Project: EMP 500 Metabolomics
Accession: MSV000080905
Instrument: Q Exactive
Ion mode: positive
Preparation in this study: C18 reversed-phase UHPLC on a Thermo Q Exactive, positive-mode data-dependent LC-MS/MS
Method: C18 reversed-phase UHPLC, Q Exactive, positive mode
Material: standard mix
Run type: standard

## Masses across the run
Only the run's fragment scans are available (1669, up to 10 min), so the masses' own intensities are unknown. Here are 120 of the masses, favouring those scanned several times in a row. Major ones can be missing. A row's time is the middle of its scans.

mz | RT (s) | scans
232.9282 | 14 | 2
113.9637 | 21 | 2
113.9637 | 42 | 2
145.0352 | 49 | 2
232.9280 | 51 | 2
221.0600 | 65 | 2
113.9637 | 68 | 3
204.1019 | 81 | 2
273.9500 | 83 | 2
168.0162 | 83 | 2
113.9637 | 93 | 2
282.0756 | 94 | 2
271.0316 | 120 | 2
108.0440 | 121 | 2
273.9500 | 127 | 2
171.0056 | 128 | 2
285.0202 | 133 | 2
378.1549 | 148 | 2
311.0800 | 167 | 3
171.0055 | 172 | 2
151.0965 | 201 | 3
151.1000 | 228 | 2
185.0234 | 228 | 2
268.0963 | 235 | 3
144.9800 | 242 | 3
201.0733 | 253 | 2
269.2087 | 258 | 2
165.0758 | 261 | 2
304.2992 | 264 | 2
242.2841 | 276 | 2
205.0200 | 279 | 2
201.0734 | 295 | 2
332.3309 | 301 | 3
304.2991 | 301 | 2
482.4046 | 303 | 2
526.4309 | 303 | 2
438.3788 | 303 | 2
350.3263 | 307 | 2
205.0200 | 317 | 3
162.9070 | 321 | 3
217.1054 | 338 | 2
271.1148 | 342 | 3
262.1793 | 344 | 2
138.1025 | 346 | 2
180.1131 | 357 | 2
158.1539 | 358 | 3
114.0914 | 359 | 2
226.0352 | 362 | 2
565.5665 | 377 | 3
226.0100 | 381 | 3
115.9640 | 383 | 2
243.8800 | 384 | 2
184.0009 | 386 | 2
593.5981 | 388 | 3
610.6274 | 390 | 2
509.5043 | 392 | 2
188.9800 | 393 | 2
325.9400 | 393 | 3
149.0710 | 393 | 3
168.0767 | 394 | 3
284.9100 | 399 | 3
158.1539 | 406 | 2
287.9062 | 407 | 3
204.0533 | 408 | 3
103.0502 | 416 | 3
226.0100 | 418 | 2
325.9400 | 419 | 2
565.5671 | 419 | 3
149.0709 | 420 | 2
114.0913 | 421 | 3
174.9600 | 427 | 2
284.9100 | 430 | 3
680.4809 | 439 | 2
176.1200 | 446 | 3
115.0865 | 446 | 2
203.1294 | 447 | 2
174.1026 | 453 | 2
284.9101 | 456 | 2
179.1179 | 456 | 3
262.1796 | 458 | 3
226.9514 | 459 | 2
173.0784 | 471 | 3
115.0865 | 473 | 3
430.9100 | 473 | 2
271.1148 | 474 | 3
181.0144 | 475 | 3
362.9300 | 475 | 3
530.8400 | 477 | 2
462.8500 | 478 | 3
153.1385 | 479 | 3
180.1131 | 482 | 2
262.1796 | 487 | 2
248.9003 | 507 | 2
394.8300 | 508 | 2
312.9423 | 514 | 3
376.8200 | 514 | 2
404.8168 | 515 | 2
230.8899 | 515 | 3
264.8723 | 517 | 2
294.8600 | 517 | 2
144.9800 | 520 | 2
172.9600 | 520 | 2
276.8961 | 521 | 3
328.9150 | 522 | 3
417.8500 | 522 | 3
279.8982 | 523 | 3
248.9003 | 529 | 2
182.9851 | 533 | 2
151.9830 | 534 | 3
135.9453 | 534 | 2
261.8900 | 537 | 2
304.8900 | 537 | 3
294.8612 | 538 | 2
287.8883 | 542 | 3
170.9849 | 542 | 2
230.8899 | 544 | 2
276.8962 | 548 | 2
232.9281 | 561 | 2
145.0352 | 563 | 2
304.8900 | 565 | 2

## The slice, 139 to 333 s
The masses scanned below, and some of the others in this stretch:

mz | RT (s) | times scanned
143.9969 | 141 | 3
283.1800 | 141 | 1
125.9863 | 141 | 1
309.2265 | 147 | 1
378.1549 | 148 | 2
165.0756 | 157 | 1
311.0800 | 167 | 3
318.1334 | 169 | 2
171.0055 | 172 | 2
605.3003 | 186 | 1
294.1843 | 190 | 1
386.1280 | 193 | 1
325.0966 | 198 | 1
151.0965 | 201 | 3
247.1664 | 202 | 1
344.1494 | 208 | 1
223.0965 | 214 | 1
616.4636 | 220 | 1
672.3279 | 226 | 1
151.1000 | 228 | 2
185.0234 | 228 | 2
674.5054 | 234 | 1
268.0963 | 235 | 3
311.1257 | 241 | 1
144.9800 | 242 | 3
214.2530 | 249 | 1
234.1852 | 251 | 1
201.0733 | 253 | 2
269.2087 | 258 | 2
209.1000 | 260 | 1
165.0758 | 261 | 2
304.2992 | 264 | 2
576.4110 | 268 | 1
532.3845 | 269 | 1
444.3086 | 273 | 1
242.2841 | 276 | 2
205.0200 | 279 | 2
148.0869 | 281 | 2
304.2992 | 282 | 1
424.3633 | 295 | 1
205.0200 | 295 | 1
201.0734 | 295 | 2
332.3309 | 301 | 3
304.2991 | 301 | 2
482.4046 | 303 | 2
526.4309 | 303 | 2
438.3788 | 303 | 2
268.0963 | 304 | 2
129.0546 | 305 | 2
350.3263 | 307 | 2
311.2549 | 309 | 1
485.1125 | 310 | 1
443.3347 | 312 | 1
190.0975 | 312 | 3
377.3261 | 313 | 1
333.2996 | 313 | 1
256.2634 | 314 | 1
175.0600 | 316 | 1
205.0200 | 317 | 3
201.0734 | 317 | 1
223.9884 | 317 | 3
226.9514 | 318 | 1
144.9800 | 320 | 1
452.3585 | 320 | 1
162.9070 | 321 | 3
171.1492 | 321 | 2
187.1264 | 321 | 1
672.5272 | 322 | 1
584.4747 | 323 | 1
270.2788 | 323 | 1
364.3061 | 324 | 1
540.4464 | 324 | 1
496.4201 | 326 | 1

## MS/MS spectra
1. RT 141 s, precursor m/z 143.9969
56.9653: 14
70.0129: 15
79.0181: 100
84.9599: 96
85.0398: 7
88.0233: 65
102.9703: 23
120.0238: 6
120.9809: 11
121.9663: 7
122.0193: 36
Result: Fragments with one fitting formula: 79.0181 C5H3O+.

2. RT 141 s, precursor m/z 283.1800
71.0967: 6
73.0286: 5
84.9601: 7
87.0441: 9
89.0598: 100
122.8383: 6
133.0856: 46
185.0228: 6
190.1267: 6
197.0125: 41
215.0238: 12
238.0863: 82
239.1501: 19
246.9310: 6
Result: Fragments with one fitting formula: 89.0598 C4H9O2+.

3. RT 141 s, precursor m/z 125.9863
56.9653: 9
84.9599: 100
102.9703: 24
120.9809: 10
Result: Reads as calcium adduct ion (CaC3H4NO2+). (p = 0.65)

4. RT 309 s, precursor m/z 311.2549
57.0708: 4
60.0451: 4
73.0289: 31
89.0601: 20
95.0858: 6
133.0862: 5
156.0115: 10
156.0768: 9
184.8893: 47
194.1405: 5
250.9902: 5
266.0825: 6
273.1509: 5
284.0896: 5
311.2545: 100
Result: Fragments with one fitting formula: 95.0858 C7H11+, 89.0601 C4H9O2+, 73.0289 C3H5O2+, 60.0451 C2H6NO+, 57.0708 C4H9+.

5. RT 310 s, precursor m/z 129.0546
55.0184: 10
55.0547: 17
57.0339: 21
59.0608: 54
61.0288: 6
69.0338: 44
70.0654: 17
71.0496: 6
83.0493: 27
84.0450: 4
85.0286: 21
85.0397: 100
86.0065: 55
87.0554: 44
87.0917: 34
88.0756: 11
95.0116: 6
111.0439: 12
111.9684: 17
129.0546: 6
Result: Neutral losses: H2O to 111.0439, CH2O2 to 83.0493, C2H4O2 to 69.0338, C2H2O3 to 55.0547. Fragments with one fitting formula: 87.0554 C3H7N2O+, 85.0397 C3H5N2O+, 85.0286 C4H5O2+, 59.0608 C2H7N2+, 57.0339 C3H5O+.

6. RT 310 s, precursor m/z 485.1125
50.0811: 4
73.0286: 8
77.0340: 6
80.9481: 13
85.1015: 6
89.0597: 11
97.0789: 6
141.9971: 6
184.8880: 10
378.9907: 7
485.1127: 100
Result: Best ion formula, uncertain: C23H21F3N2NaO3S+. Another ion of the same compound would help confirm this.

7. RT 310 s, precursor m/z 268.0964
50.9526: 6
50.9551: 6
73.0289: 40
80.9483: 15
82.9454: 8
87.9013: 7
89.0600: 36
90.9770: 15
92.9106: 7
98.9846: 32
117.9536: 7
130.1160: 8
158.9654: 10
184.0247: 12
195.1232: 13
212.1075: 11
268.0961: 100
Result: C16H14NO3+; most likely C16H13NO3 as [M+H]+. No structure assigned.

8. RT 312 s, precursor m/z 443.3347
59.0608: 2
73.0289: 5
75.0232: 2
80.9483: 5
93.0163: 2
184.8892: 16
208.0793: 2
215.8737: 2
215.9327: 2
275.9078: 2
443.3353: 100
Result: Fragments with one fitting formula: 73.0289 C3H5O2+, 59.0608 C2H7N2+.

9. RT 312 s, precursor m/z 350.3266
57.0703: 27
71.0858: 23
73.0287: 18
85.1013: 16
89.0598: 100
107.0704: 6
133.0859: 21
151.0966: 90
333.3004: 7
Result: [M+NH4]+ of C19H40O4; a weak lead is 2-[2-(2-tridecoxyethoxy)ethoxy]ethanol, CCCCCCCCCCCCCOCCOCCOCCO or something close to it. (p = 0.58) Class: Organooxygen compounds.

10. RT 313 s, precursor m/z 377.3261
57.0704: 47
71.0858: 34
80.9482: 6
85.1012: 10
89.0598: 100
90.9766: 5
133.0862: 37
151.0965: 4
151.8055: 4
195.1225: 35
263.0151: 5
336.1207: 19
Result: C21H45O5+; most likely C21H44O5 as [M+H]+. No structure assigned. (p = 0.73).
Chance of each structure for C21H44O5 [M+H]+:
- 2-[2-[2-(2-tridecoxyethoxy)ethoxy]ethoxy]ethanol, CCCCCCCCCCCCCOCCOCCOCCOCCO 0.44
- not listed 0.56

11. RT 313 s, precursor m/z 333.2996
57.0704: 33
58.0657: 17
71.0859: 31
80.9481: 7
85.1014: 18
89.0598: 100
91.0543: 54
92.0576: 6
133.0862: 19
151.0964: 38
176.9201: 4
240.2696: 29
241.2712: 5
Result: [M+H]+ of C19H40O4; a weak lead is 2-[2-(2-tridecoxyethoxy)ethoxy]ethanol, CCCCCCCCCCCCCOCCOCCOCCO or something close to it. (p = 0.56)

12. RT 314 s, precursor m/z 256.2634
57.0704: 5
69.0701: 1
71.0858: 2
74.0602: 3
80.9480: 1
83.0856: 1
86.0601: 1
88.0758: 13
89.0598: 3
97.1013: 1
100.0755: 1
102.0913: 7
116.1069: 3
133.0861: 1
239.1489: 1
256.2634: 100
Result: Likely Palmitamide, CCCCCCCCCCCCCCCC(N)=O or a close isomer (C16H33NO, [M+H]+). (p = 0.86) Class: Fatty Acyls.

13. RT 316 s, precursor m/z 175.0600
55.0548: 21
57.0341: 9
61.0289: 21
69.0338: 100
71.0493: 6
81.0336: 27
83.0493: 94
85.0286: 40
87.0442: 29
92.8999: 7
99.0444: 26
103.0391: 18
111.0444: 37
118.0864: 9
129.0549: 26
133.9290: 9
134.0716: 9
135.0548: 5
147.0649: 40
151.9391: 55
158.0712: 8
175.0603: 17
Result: Neutral losses: CO to 147.0649, CH2O2 to 129.0549, CH2O2 + H2O to 111.0444. C7H11O5+; most likely C7H10O5 as [M+H]+. No structure assigned. (p = 0.73).
Chance of each structure:
- O=COC1COC2C(O)COC12 as [M+H]+ 0.41
- [2-(3,4-dihydroxyoxolan-2-yl)-2-hydroxyethyl] formate, O=COCC(O)C1OCC(O)C1O as [M+H-H2O]+ 0.06
- 3,5,10,11-tetraoxatricyclo[6.2.1.02,6]undecan-7-ol, OC1C2COC(O2)C2OCOC12 as [M+H]+ 0.06
- not listed 0.47

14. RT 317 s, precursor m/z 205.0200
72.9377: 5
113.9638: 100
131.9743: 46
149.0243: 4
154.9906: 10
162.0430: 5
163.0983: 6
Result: Likely inorganic or metal-containing ion. (p = 0.80)

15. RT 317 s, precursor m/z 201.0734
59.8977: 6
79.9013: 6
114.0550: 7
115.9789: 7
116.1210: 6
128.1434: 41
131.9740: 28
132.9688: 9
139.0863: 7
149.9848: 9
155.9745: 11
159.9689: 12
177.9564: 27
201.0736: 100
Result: Likely inorganic or metal-containing ion. A better scan would help confirm this. (p = 0.78)

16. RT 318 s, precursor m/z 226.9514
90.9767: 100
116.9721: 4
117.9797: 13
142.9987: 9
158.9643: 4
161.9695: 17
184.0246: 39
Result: Likely salt cluster ion. A better scan would help confirm this. (p = 0.78)

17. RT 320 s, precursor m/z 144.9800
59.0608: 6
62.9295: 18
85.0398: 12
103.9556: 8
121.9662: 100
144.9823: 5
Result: Likely inorganic or metal-containing ion. A better scan would help confirm this. (p = 0.78)

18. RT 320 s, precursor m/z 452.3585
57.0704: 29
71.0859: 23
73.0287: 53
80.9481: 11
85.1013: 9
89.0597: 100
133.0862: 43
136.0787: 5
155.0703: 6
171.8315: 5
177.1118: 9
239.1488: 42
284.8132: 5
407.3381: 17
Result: Neutral losses: CH3NO to 407.3381. C23H50NO7+; most likely C23H46O7 as [M+NH4]+. No structure assigned. (p = 0.87). Class: Carboxylic acids and derivatives.
Chance of each structure for C23H46O7 [M+NH4]+:
- CCCCCCCCCCCCOCCOCCOCCOCCOCCOC=O (in silico) 0.09
- C=CCCCCCCCCCOCCOCCOCCOCCOCCOCCO 0.07
- not listed 0.84

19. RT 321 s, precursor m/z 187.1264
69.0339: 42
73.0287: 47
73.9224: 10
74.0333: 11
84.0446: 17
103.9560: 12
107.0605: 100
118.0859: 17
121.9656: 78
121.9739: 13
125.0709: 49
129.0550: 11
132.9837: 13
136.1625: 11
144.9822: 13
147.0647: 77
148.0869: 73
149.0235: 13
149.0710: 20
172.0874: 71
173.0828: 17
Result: Best ion formula, uncertain: C9H19N2S+. A better scan would help confirm this. Much of the strong signal is not assigned to this ion.

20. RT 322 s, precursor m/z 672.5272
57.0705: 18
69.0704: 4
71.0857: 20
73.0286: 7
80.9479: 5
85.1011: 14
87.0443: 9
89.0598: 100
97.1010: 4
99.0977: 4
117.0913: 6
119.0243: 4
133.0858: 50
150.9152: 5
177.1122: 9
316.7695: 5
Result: [M+NH4]+ of C34H70O11; a weak lead is CCCCCCCCCCCCCCOCCOCCOCCOCCOCCOCCOCCOCCOCCOCCO or something close to it. (p = 0.59) Class: Organooxygen compounds.

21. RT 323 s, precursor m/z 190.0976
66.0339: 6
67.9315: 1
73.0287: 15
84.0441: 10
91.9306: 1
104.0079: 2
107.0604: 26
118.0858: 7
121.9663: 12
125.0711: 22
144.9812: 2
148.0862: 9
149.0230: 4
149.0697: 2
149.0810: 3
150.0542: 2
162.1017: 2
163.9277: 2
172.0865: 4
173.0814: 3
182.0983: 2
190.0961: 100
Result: Neutral losses: H2O to 172.0865, C2H2O to 148.0862. C10H12N3O+; most likely C10H11N3O as [M+H]+. No structure assigned. (p = 0.72).
Chance of each structure for C10H11N3O [M+H]+:
- Cc1cc(C)n2c(=O)cc(C)nc2n1 (in silico) 0.12
- not listed 0.88

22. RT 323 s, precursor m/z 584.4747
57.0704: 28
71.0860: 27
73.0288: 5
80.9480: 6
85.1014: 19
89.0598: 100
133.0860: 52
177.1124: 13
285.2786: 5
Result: [M+NH4]+ of C30H62O9; a weak lead is CCCCCCCCCCCCCCOCCOCCOCCOCCOCCOCCOCCOCCO or something close to it. (p = 0.59) Class: Organooxygen compounds.

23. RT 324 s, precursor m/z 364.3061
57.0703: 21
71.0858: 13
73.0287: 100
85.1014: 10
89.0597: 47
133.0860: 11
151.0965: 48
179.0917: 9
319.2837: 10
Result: Neutral losses: CH3NO to 319.2837. Likely 2-[2-(2-dodecoxyethoxy)ethoxy]ethyl formate, CCCCCCCCCCCCOCCOCCOCCOC=O or a close isomer (C19H38O5, [M+NH4]+). (p = 0.72) Class: Carboxylic acids and derivatives.

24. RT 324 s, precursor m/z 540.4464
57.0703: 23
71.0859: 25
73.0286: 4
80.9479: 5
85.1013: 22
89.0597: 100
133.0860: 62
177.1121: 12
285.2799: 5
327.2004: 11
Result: [M+NH4]+ of C28H58O8; a weak lead is CCCCCCCCCCCCCCOCCOCCOCCOCCOCCOCCOCCO or something close to it. (p = 0.61) Class: Organooxygen compounds.

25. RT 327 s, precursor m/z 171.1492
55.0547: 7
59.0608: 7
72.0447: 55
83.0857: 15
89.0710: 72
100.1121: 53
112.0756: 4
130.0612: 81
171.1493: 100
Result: C9H19N2O+; most likely C9H18N2O as [M+H]+. No structure assigned. (p = 0.92)

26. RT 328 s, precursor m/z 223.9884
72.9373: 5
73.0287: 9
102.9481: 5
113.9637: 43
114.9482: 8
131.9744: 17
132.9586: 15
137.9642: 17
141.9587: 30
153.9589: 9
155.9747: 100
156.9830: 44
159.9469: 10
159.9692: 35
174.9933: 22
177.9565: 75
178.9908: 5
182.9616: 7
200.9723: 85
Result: Likely inorganic or metal-containing ion. (p = 0.80)

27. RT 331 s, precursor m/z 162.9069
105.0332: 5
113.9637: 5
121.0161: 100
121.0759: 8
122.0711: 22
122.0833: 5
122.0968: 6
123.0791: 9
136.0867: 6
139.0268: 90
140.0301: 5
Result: Not annotated.

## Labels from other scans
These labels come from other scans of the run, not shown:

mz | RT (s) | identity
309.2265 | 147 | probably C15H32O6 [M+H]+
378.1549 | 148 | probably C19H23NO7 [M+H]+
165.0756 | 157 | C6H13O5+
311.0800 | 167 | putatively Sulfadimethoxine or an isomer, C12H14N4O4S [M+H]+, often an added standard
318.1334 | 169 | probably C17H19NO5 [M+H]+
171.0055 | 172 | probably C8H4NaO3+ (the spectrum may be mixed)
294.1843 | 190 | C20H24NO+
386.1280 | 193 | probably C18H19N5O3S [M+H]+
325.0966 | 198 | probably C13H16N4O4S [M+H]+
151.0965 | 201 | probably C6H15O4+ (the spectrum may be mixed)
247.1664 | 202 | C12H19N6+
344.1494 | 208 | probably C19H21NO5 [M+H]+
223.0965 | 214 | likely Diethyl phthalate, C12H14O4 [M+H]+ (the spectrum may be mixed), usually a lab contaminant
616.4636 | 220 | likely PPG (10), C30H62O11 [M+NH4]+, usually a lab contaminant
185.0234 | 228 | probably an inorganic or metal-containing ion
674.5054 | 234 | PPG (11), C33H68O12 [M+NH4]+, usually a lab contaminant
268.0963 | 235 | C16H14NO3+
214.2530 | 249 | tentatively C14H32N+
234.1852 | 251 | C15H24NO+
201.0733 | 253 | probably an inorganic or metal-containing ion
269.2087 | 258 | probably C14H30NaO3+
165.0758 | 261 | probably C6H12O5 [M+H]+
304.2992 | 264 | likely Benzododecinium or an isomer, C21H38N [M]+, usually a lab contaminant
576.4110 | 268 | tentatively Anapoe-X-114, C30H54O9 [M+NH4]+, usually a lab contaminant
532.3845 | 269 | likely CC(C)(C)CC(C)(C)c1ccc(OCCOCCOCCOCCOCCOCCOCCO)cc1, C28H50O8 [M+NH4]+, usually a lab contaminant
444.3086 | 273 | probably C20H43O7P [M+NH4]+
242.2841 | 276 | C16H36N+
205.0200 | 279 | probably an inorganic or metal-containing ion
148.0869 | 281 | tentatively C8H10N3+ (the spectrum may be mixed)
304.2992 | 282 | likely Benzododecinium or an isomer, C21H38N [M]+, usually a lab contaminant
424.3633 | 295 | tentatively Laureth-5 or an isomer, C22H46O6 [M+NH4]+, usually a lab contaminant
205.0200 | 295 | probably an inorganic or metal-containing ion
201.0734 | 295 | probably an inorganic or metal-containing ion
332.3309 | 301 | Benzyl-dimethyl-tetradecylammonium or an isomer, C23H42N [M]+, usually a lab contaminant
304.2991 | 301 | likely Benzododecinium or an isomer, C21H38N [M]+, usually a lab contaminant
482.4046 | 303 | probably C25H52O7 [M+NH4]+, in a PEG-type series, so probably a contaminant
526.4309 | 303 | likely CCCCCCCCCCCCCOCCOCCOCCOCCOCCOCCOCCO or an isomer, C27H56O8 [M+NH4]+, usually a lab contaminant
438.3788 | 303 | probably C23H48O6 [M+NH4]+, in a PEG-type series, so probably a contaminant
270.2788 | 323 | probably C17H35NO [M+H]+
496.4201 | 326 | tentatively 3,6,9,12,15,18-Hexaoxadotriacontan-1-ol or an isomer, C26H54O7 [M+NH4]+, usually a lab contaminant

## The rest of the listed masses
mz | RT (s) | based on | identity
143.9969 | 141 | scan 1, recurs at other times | unassigned (perhaps background, or a peak's tail)
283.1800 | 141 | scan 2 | unassigned
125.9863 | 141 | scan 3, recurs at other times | probably a calcium adduct ion (perhaps background, or a peak's tail)
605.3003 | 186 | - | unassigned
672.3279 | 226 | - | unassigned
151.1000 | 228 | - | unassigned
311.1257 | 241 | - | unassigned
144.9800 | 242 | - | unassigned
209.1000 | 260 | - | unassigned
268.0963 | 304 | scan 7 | probably C16H13NO3 [M+H]+
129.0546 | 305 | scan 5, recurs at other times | unassigned (perhaps background, or a peak's tail)
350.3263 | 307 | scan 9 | tentatively 2-[2-(2-tridecoxyethoxy)ethoxy]ethanol or an isomer, C19H40O4 [M+NH4]+, usually a lab contaminant
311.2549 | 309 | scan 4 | unassigned
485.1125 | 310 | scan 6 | tentatively C23H21F3N2NaO3S+
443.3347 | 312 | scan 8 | unassigned
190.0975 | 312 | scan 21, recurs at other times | probably C10H11N3O [M+H]+ (perhaps background, or a peak's tail)
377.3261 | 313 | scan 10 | probably C21H44O5 [M+H]+
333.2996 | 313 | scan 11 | tentatively 2-[2-(2-tridecoxyethoxy)ethoxy]ethanol or an isomer, C19H40O4 [M+H]+, usually a lab contaminant
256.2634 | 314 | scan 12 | likely Palmitamide or an isomer, C16H33NO [M+H]+, usually a lab contaminant
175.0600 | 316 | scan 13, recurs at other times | probably C7H10O5 [M+H]+ (perhaps background, or a peak's tail)
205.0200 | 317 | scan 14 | probably an inorganic or metal-containing ion
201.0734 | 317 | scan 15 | probably an inorganic or metal-containing ion
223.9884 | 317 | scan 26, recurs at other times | probably an inorganic or metal-containing ion (perhaps background, or a peak's tail)
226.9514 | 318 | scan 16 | probably a salt cluster ion
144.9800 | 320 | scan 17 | probably an inorganic or metal-containing ion
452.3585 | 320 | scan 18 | probably C23H46O7 [M+NH4]+
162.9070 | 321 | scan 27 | unassigned
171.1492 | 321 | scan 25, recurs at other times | probably C9H18N2O [M+H]+ (perhaps background, or a peak's tail)
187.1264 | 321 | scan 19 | tentatively C9H19N2S+ (the spectrum may be mixed)
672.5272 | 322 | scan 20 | tentatively CCCCCCCCCCCCCCOCCOCCOCCOCCOCCOCCOCCOCCOCCOCCO or an isomer, C34H70O11 [M+NH4]+, usually a lab contaminant
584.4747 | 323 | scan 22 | tentatively CCCCCCCCCCCCCCOCCOCCOCCOCCOCCOCCOCCOCCO or an isomer, C30H62O9 [M+NH4]+, usually a lab contaminant
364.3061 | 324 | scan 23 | likely 2-[2-(2-dodecoxyethoxy)ethoxy]ethyl formate or an isomer, C19H38O5 [M+NH4]+, usually a lab contaminant
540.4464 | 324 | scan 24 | tentatively CCCCCCCCCCCCCCOCCOCCOCCOCCOCCOCCOCCO or an isomer, C28H58O8 [M+NH4]+, usually a lab contaminant